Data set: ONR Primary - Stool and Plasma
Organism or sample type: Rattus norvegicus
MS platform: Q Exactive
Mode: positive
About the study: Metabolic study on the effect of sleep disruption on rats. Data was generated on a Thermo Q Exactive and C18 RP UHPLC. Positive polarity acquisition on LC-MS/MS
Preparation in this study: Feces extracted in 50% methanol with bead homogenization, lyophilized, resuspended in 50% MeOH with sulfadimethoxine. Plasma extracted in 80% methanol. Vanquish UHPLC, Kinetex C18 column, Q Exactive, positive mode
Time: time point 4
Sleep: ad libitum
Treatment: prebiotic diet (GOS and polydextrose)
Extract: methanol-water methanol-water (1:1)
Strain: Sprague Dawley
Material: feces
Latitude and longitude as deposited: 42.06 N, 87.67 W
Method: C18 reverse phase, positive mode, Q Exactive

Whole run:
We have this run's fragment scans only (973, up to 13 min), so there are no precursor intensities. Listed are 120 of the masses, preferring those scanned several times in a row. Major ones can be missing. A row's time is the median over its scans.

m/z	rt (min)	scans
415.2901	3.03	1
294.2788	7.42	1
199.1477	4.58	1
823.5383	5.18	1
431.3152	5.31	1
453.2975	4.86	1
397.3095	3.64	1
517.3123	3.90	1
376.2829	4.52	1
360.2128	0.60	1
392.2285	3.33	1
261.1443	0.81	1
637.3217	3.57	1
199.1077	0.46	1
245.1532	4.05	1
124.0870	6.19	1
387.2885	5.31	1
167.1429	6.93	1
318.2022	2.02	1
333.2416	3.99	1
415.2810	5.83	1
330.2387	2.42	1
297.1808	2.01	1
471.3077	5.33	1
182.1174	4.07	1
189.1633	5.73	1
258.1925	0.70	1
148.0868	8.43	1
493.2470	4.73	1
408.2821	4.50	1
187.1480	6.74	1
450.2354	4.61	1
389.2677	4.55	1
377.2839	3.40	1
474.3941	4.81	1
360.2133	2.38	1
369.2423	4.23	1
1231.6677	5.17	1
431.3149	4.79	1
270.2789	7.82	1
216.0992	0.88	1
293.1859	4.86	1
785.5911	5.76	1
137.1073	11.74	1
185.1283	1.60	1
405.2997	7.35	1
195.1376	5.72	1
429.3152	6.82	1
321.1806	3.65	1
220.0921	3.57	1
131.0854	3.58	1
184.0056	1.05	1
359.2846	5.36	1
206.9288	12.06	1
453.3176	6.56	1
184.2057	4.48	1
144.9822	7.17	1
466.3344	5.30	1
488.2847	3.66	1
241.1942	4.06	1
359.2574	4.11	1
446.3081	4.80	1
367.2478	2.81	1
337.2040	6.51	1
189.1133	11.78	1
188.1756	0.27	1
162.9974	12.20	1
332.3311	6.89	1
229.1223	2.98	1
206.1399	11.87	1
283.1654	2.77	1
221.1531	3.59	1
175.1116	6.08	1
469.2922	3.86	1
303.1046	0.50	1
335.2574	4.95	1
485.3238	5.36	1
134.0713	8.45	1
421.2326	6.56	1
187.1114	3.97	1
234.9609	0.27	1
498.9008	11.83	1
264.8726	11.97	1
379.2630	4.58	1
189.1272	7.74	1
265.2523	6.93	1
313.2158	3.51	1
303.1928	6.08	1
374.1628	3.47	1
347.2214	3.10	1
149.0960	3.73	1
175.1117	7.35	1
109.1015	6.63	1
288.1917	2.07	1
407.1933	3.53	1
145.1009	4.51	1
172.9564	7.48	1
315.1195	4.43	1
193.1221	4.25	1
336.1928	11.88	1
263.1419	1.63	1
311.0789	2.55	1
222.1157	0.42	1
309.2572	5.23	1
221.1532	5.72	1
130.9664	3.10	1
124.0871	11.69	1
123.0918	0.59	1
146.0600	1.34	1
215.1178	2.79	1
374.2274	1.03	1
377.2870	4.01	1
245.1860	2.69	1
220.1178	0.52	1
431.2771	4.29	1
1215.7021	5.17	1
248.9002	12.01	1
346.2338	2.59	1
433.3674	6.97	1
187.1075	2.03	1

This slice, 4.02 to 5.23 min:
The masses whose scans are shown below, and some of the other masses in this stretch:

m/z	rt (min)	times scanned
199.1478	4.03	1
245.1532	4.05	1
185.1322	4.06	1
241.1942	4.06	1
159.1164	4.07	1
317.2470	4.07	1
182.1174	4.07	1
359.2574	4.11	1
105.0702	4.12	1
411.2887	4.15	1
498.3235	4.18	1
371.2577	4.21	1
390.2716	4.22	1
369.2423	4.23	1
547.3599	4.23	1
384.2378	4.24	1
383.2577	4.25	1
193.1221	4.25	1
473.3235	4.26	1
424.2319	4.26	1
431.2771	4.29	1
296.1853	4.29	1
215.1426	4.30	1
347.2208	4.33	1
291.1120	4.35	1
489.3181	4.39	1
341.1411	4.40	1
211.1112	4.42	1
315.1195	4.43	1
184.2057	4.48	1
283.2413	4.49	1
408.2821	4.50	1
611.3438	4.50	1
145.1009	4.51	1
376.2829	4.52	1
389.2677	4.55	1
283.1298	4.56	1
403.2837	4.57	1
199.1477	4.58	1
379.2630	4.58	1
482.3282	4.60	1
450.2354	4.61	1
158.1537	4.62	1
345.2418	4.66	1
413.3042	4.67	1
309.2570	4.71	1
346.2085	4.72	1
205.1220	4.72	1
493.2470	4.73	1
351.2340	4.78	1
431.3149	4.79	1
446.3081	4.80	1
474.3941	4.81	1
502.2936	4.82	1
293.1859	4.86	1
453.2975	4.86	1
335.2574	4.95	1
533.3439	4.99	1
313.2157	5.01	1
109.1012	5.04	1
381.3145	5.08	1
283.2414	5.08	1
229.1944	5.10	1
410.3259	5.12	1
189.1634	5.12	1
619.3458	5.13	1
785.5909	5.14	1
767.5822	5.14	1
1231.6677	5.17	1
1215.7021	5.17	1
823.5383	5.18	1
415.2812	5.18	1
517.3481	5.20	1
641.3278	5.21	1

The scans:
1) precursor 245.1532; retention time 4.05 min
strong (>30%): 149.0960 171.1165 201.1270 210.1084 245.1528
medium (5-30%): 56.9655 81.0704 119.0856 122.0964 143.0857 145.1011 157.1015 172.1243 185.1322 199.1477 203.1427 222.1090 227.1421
Ion formula C16H21O2+; adduct and structure open.
Fragment ions: 245.1528 C16H21O2+ (precursor); 203.1427 C14H19O+ loss of C2H2O; 201.1270 C14H17O+ loss of C2H4O; 199.1477 C15H19+ loss of CH2O2; 185.1322 C14H17+ loss of C2H4O2; 172.1243 C13H16+•; 171.1165 C13H15+ loss of C3H6O2; 157.1015 C12H13+ loss of C4H8O2; 149.0960 C10H13O+ loss of C6H8O; 145.1011 C11H13+; 143.0857 C11H11+; 119.0856 C9H11+; 81.0704 C6H9+

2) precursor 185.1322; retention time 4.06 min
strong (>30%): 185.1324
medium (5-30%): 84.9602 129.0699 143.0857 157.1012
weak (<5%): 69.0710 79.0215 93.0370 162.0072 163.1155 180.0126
Ion formula C14H17+; adduct and structure open.
Fragment ions: 185.1324 C14H17+ (precursor); 157.1012 C12H13+ loss of C2H4; 143.0857 C11H11+ loss of C3H6; 129.0699 C10H9+ loss of C4H8

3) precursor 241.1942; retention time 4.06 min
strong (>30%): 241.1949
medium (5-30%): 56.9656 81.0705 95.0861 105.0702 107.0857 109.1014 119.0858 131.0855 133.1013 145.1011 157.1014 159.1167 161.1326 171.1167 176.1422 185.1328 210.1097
Ion formula C18H25+; adduct and structure open.
Structure candidates, most likely first: 19 norandrosterone, CC12CCC3C4CCC(O)CC4CCC3C1CCC2=O as [M+H-2H2O]+: 21%; CC1=C2CCC3C4=C(CCC3C2CC1)CC(O)CC4 as [M+H-H2O]+: 9%; other: 70%
Fragment ions: 241.1949 C18H25+ (precursor); 185.1328 C14H17+ loss of C4H8; 171.1167 C13H15+ loss of C5H10; 161.1326 C12H17+ loss of C6H8; 159.1167 C12H15+ loss of C6H10; 157.1014 C12H13+ loss of C6H12; 145.1011 C11H13+ loss of C7H12; 133.1013 C10H13+; 131.0855 C10H11+; 119.0858 C9H11+; 109.1014 C8H13+; 107.0857 C8H11+; 105.0702 C8H9+; 95.0861 C7H11+; 81.0705 C6H9+

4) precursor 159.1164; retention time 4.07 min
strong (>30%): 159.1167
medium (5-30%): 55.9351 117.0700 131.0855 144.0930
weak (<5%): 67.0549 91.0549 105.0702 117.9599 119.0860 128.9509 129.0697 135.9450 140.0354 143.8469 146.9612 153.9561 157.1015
Ion formula C12H15+; adduct and structure open. Possibly formed in the source.
Fragment ions: 159.1167 C12H15+ (precursor); 144.0930 C11H12+•; 131.0855 C10H11+ loss of C2H4; 129.0697 C10H9+ loss of C2H6; 119.0860 C9H11+ loss of C3H4; 117.0700 C9H9+ loss of C3H6; 105.0702 C8H9+ loss of C4H6; 91.0549 C7H7+ loss of C5H8; 67.0549 C5H7+ loss of C7H8

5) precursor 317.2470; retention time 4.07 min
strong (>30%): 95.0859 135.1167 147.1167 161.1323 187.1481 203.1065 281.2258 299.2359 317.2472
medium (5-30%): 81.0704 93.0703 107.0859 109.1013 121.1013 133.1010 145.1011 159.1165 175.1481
Ion formula C21H33O2+; adduct and structure open. Class: Steroids and steroid derivatives.
Structure candidates, most likely first: 5beta-pregnan-3,20-dione, CC(=O)C1CCC2C3CCC4CC(=O)CCC4(C)C3CCC12C as [M+H]+: 26%; pregn-20-yne-3,17-diol, (3alpha,5beta,17alpha)-, C#CC1(O)CCC2C3CCC4CC(O)CCC4(C)C3CCC21C as [M+H]+: 7%; CC(=O)C1CCC2C3CC(O)C4CC(O)CCC4(C)C3CCC12C as [M+H-H2O]+: 5%; CC12CCC(O)CC1CCC1C2CCC23CCC(=O)C2CCC13 as [M+H]+: 3%; other: 59%
Fragment ions: 317.2472 C21H33O2+ (precursor); 299.2359 C21H31O+ loss of H2O; 281.2258 C21H29+ loss of 2 H2O; 203.1065 C13H15O2+; 187.1481 C14H19+; 175.1481 C13H19+; 161.1323 C12H17+; 159.1165 C12H15+; 147.1167 C11H15+; 145.1011 C11H13+; 135.1167 C10H15+; 133.1010 C10H13+; 121.1013 C9H13+; 109.1013 C8H13+; 107.0859 C8H11+; 95.0859 C7H11+; 93.0703 C7H9+; 81.0704 C6H9+

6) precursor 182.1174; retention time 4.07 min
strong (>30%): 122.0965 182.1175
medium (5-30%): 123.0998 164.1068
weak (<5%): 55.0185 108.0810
Ion formula C10H16NO2+; adduct and structure open.
Fragment ions: 182.1175 C10H16NO2+ (precursor); 164.1068 C10H14NO+ loss of H2O; 122.0965 C8H12N+ loss of C2H4O2

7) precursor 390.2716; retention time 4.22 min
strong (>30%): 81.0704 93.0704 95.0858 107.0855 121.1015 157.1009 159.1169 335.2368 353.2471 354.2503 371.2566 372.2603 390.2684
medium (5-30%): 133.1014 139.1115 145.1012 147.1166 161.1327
Likely CC(CCC(=O)O)C1CCC2C3C(O)C(O)C4CC(O)CCC4(C)C3CC(O)C12C or a close isomer (C24H40O6, [M+H-2H2O]+). Class: Steroids and steroid derivatives. What was isolated is the M+1 isotope of that ion.

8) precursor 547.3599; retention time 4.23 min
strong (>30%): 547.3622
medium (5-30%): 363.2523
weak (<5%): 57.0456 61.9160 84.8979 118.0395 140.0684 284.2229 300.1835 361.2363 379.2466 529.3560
Best ion formula, uncertain: C30H52NaO7+.

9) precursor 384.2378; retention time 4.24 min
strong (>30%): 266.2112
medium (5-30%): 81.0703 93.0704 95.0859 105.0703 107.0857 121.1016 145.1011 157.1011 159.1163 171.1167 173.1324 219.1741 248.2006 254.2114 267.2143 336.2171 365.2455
Best ion formula, uncertain: C20H34NO6+.
Fragment ions: 336.2171 C19H30NO4+ loss of CH4O2; 266.2112 C16H28NO2+; 254.2114 C15H28NO2+; 248.2006 C16H26NO+; 219.1741 C15H23O+; 173.1324 C13H17+; 171.1167 C13H15+; 159.1163 C12H15+; 157.1011 C12H13+; 145.1011 C11H13+; 121.1016 C9H13+; 107.0857 C8H11+; 105.0703 C8H9+; 95.0859 C7H11+; 93.0704 C7H9+; 81.0703 C6H9+

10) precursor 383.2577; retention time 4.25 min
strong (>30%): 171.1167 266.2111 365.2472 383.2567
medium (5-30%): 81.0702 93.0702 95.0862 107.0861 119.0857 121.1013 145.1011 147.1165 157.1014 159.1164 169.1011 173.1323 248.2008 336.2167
Ion formula C25H35O3+; adduct and structure open.
Fragment ions: 383.2567 C25H35O3+ (precursor); 365.2472 C25H33O2+ loss of H2O; 173.1323 C13H17+; 171.1167 C13H15+; 169.1011 C13H13+; 159.1164 C12H15+; 157.1014 C12H13+; 147.1165 C11H15+; 145.1011 C11H13+; 121.1013 C9H13+; 119.0857 C9H11+; 107.0861 C8H11+; 95.0862 C7H11+; 93.0702 C7H9+; 81.0702 C6H9+

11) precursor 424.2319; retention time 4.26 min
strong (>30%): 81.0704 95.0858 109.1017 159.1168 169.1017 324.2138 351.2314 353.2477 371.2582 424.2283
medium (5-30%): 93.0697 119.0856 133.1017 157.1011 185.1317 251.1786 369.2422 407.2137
By mass alone: 169.1017 C13H13+, 159.1168 C12H15+, 157.1011 C12H13+, 133.1017 C10H13+, 119.0856 C9H11+, 109.1017 C8H13+, 95.0858 C7H11+, 93.0697 C7H9+, 81.0704 C6H9+. No formula scored well. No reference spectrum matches.

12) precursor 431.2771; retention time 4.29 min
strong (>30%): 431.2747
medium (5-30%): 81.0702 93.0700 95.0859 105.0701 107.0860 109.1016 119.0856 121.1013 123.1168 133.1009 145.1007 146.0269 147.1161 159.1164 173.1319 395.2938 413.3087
Ion formula C24H40NaO5+; adduct and structure open. A better scan would help confirm this.
Fragment ions: 431.2747 C24H40NaO5+ (precursor); 173.1319 C13H17+; 159.1164 C12H15+; 147.1161 C11H15+; 145.1007 C11H13+; 133.1009 C10H13+; 123.1168 C9H15+; 121.1013 C9H13+; 119.0856 C9H11+; 109.1016 C8H13+; 107.0860 C8H11+; 105.0701 C8H9+; 95.0859 C7H11+; 93.0700 C7H9+; 81.0702 C6H9+

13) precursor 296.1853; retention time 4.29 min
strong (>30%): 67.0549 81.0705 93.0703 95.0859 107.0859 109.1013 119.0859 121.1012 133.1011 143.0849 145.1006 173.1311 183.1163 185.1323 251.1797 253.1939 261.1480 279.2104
Ion formula C16H26NO4+; adduct and structure open.
Fragment ions: 261.1480 C16H21O3+ loss of H2O + NH3; 185.1323 C14H17+; 183.1163 C14H15+; 145.1006 C11H13+; 143.0849 C11H11+; 133.1011 C10H13+; 121.1012 C9H13+; 119.0859 C9H11+; 109.1013 C8H13+; 107.0859 C8H11+; 95.0859 C7H11+; 93.0703 C7H9+; 81.0705 C6H9+; 67.0549 C5H7+

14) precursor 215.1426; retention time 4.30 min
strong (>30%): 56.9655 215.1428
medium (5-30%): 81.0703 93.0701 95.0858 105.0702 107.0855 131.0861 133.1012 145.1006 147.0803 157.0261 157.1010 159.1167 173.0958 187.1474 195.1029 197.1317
Neutral losses: H2O to 197.1317, CO to 187.1474, C3H6 to 173.0958, C5H8 to 147.0803. By mass alone: 159.1167 C12H15+, 157.1010 C12H13+, 145.1006 C11H13+, 133.1012 C10H13+, 131.0861 C10H11+, 107.0855 C8H11+, 105.0702 C8H9+, 95.0858 C7H11+, 93.0701 C7H9+, 81.0703 C6H9+. No formula scored well. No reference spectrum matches.

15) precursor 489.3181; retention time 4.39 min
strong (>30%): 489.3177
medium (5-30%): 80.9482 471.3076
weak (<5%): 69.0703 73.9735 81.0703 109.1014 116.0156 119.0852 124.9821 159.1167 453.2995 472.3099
Ion formula C27H46NaO6+; adduct and structure open.
Fragment ions: 489.3177 C27H46NaO6+ (precursor); 471.3076 C27H44NaO5+ loss of H2O; 159.1167 C12H15+; 119.0852 C9H11+; 109.1014 C8H13+; 81.0703 C6H9+; 69.0703 C5H9+

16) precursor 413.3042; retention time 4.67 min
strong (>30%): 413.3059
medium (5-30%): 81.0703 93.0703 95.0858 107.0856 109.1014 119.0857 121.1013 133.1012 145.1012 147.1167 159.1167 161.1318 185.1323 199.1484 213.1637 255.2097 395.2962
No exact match. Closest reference: Dehydroeburicoic acid, C=C(CCC(C(=O)O)C1CCC2(C)C3=CCC4C(C)(CCC(O)C4(C)C)C3=CCC12C)C(C)C ([M+H]+ 469.3676), shifted by -56.0626 (-C4H8). Ion C27H41O3+, neutral C27H40O3. The formula is firmer than the structure.
Fragment ions: 413.3059 C27H41O3+ (precursor); 213.1637 C16H21+; 199.1484 C15H19+; 185.1323 C14H17+; 161.1318 C12H17+; 159.1167 C12H15+; 147.1167 C11H15+; 145.1012 C11H13+; 133.1012 C10H13+; 121.1013 C9H13+; 119.0857 C9H11+; 109.1014 C8H13+; 107.0856 C8H11+; 95.0858 C7H11+; 93.0703 C7H9+; 81.0703 C6H9+

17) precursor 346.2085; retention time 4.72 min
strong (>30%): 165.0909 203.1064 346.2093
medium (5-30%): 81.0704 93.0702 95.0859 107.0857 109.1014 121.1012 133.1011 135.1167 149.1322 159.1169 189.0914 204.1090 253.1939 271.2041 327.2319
By mass alone: 159.1169 C12H15+, 149.1322 C11H17+, 135.1167 C10H15+, 133.1011 C10H13+, 121.1012 C9H13+, 109.1014 C8H13+, 107.0857 C8H11+, 95.0859 C7H11+, 93.0702 C7H9+, 81.0704 C6H9+. No formula scored well. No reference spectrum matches.

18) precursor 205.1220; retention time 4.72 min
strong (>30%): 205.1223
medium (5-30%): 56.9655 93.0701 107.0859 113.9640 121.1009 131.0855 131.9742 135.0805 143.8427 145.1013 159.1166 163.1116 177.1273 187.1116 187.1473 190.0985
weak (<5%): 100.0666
Ion formula C13H17O2+; adduct and structure open.
Fragment ions: 205.1223 C13H17O2+ (precursor); 190.0985 C12H14O2+•; 187.1116 C13H15O+ loss of H2O; 177.1273 C12H17O+ loss of CO; 163.1116 C11H15O+ loss of C2H2O; 159.1166 C12H15+ loss of CH2O2; 145.1013 C11H13+ loss of C2H4O2; 135.0805 C9H11O+ loss of C4H6O; 131.0855 C10H11+ loss of C3H6O2; 121.1009 C9H13+ loss of C4H4O2; 107.0859 C8H11+ loss of C5H6O2; 93.0701 C7H9+

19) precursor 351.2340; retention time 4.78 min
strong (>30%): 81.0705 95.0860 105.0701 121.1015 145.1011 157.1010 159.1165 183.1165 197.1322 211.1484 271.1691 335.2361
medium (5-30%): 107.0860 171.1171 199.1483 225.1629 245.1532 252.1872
By mass alone: 171.1171 C13H15+, 159.1165 C12H15+, 145.1011 C11H13+, 121.1015 C9H13+, 107.0860 C8H11+, 105.0701 C8H9+, 95.0860 C7H11+, 81.0705 C6H9+. No formula scored well. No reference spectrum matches.

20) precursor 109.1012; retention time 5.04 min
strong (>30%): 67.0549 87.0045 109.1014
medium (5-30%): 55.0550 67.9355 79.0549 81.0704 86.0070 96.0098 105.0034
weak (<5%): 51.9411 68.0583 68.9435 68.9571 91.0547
Ion formula C8H13+; adduct and structure open. A better scan would help confirm this.

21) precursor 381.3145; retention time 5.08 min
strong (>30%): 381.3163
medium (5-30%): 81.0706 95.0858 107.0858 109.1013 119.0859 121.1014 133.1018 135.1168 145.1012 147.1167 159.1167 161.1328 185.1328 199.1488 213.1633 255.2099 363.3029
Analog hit: 24-oxocholesterol (LMST01010133) | CC(C)C(=O)CCC(C)C1CCC2C3CC=C4CC(O)CCC4(C)C3CCC12C | [M+H-H2O]+ | delta -2.0157 | -H2. Ion formula C27H41O+. The link is tentative.
Fragment ions: 381.3163 C27H41O+ (precursor); 255.2099 C19H27+; 213.1633 C16H21+; 199.1488 C15H19+; 185.1328 C14H17+; 161.1328 C12H17+; 159.1167 C12H15+; 147.1167 C11H15+; 145.1012 C11H13+; 135.1168 C10H15+; 133.1018 C10H13+; 121.1014 C9H13+; 119.0859 C9H11+; 109.1013 C8H13+; 107.0858 C8H11+; 95.0858 C7H11+; 81.0706 C6H9+

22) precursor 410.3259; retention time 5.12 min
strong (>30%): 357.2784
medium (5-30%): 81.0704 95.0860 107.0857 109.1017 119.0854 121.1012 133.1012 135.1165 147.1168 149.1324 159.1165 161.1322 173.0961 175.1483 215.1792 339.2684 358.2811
Likely Deoxycholic acid, CC(CCC(=O)O)C1CCC2C3CCC4CC(O)CCC4(C)C3CC(O)C12C or a close isomer (C24H40O4, [M+NH4]+). Class: Steroids and steroid derivatives.
Structure candidates for C24H40O4 [M+NH4]+, most likely first: Deoxycholic acid, CC(CCC(=O)O)C1CCC2C3CCC4CC(O)CCC4(C)C3CC(O)C12C: 26%; Hyodeoxycholic acid, CC(CCC(=O)O)C1CCC2C3CC(O)C4CC(O)CCC4(C)C3CCC12C: 8%; ChenoDeoxyCholic acid, CC(CCC(=O)O)C1CCC2C3C(O)CC4CC(O)CCC4(C)C3CCC12C: 8%; CC(CCC(=O)O)C1CCC2C3CCC4CC(O)CCC4(C)C3C(O)CC12C: 4%; 11beta,12beta-Dihydroxy-5beta-cholan-24-oic Acid, CC(CCC(=O)O)C1CCC2C3CCC4CCCCC4(C)C3C(O)C(O)C12C: 4%; other: 50%
Fragment ions: 357.2784 C24H37O2+ loss of 2 H2O + NH3; 339.2684 C24H35O+; 215.1792 C16H23+; 175.1483 C13H19+; 173.0961 C12H13O+; 161.1322 C12H17+; 159.1165 C12H15+; 149.1324 C11H17+; 147.1168 C11H15+; 135.1165 C10H15+; 133.1012 C10H13+; 121.1012 C9H13+; 119.0854 C9H11+; 109.1017 C8H13+; 107.0857 C8H11+; 95.0860 C7H11+; 81.0704 C6H9+

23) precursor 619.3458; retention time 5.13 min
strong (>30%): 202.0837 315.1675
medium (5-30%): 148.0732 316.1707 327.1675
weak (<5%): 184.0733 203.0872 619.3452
Likely Stercobilinogen, CCC1C(=O)NC(Cc2[nH]c(Cc3[nH]c(CC4NC(=O)C(C)C4CC)c(C)c3CCC(=O)O)c(CCC(=O)O)c2C)C1C (C33H48N4O6, [M+Na]+).
Structure candidates for C33H48N4O6 [M+Na]+, most likely first: Stercobilinogen, CCC1C(=O)NC(Cc2[nH]c(Cc3[nH]c(CC4NC(=O)C(C)C4CC)c(C)c3CCC(=O)O)c(CCC(=O)O)c2C)C1C: 77%; other: 23%
Fragment ions: 619.3452 C33H48N4NaO6+ (precursor); 202.0837 C10H13NNaO2+; 148.0732 C7H11NNaO+

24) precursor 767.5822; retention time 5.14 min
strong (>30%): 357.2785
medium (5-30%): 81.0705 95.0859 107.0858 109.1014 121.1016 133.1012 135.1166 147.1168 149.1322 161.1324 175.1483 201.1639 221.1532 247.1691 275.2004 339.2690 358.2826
[M+H]+ of C48H78O7; a weak lead is CC(CCC(=O)OC1CCC2(C)C(CCC3C2CC(O)C2(C)C(C(C)CCC(=O)O)CCC32)C1)C1CCC2C3CCC4CC(O)CCC4(C)C3CC(O)C12C or something close to it. Class: Steroids and steroid derivatives.
Fragment ions: 357.2785 C24H37O2+; 339.2690 C24H35O+; 275.2004 C18H27O2+; 247.1691 C16H23O2+; 221.1532 C14H21O2+; 201.1639 C15H21+; 175.1483 C13H19+; 161.1324 C12H17+; 149.1322 C11H17+; 147.1168 C11H15+; 135.1166 C10H15+; 133.1012 C10H13+; 121.1016 C9H13+; 109.1014 C8H13+; 107.0858 C8H11+; 95.0859 C7H11+; 81.0705 C6H9+

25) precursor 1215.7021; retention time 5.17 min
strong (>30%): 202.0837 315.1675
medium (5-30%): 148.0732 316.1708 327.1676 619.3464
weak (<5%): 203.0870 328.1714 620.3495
Appears at about the same time as scan 23, and together they fit one molecule, C33H48N4O6, as [M+Na]+ there and [2M+Na]+ here. That would make the ion C66H96N8NaO12+.
Fragment ions: 148.0732 C7H11NNaO+

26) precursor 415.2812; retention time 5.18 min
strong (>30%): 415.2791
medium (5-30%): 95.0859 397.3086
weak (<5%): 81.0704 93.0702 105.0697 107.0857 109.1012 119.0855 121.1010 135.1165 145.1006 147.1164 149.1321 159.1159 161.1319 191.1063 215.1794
Elutes with scan 22, and together they fit one molecule, C24H40O4, as [M+NH4]+ there and [M+Na]+ here. From this scan alone: By mass alone: 149.1321 C11H17+, 147.1164 C11H15+, 135.1165 C10H15+, 121.1010 C9H13+, 119.0855 C9H11+, 109.1012 C8H13+, 107.0857 C8H11+, 105.0697 C8H9+, 95.0859 C7H11+, 93.0702 C7H9+, 81.0704 C6H9+. No formula scored well. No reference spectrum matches.

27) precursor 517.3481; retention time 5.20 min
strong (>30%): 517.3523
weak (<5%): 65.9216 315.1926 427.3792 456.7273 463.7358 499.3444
Best ion formula, uncertain: C29H50NaO6+. A better scan would help confirm this.

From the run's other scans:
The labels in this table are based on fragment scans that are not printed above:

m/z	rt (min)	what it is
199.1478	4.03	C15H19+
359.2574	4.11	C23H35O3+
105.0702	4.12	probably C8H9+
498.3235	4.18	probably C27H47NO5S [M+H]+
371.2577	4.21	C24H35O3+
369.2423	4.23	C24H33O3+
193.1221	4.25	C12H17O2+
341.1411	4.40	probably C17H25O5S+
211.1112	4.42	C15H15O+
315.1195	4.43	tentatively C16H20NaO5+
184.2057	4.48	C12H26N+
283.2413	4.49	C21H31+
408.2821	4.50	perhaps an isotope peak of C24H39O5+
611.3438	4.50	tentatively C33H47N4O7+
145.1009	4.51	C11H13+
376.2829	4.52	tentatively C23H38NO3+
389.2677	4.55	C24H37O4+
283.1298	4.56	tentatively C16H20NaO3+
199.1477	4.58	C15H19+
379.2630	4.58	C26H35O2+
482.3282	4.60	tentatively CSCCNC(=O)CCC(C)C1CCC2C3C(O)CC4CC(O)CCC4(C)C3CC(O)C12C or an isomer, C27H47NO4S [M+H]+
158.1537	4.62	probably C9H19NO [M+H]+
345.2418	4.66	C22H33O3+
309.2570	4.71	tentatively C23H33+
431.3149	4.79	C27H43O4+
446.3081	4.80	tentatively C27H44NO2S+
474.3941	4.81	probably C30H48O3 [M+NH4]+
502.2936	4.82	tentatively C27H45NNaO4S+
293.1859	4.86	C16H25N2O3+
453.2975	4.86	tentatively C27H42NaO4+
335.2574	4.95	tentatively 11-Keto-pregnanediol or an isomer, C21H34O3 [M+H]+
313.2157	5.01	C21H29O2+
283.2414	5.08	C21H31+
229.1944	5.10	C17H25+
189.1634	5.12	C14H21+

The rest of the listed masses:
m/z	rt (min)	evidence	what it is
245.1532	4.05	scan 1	C16H21O2+
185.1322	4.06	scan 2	C14H17+
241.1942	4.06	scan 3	C18H25+
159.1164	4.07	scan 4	C12H15+
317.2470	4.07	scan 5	C21H33O2+
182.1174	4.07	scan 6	C10H16NO2+
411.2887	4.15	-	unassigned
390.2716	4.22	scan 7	perhaps an isotope peak of C24H37O4+
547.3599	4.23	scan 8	tentatively C30H52NaO7+
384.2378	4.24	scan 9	tentatively C20H34NO6+
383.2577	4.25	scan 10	C25H35O3+
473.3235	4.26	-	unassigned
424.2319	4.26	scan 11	unassigned
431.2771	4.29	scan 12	probably C24H40NaO5+
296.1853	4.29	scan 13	C16H26NO4+
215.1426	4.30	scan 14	unassigned
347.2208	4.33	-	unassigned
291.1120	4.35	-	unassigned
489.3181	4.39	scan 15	C27H46NaO6+
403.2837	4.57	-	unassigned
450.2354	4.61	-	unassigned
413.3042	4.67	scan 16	probably C27H40O3 [M+H]+
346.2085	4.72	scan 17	unassigned
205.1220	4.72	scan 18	C13H17O2+
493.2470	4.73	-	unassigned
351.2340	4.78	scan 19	unassigned
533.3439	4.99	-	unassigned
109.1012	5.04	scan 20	probably C8H13+
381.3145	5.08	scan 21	C27H41O+
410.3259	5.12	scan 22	likely Deoxycholic acid or an isomer, C24H40O4 [M+NH4]+
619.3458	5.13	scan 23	likely Stercobilinogen, C33H48N4O6 [M+Na]+
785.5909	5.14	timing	probably [2M+H]+ of the molecule that gives 410.3259 (likely Deoxycholic acid or an isomer)
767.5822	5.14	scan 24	tentatively CC(CCC(=O)OC1CCC2(C)C(CCC3C2CC(O)C2(C)C(C(C)CCC(=O)O)CCC32)C1)C1CCC2C3CCC4CC(O)CCC4(C)C3CC(O)C12C or an isomer, C48H78O7 [M+H]+
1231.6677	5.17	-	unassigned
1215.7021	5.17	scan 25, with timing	probably [2M+Na]+ of the molecule that gives 619.3458 (likely Stercobilinogen)
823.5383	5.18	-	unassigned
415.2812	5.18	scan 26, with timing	probably [M+Na]+ of the molecule that gives 410.3259 (likely Deoxycholic acid or an isomer)
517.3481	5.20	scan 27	tentatively C29H50NaO6+
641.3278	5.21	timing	probably [M+2Na-H]+ of the molecule that gives 619.3458 (likely Stercobilinogen)

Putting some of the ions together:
- At 5.12 min, 3 masses probably come from one molecule, likely Deoxycholic acid or an isomer (C24H40O4): 410.3259 [M+NH4]+, 415.2812 [M+Na]+ and 785.5909 [2M+H]+.
- At 5.13 min, 3 masses probably come from one molecule, likely Stercobilinogen (C33H48N4O6): 619.3458 [M+Na]+, 641.3278 [M+2Na-H]+ and 1215.7021 [2M+Na]+.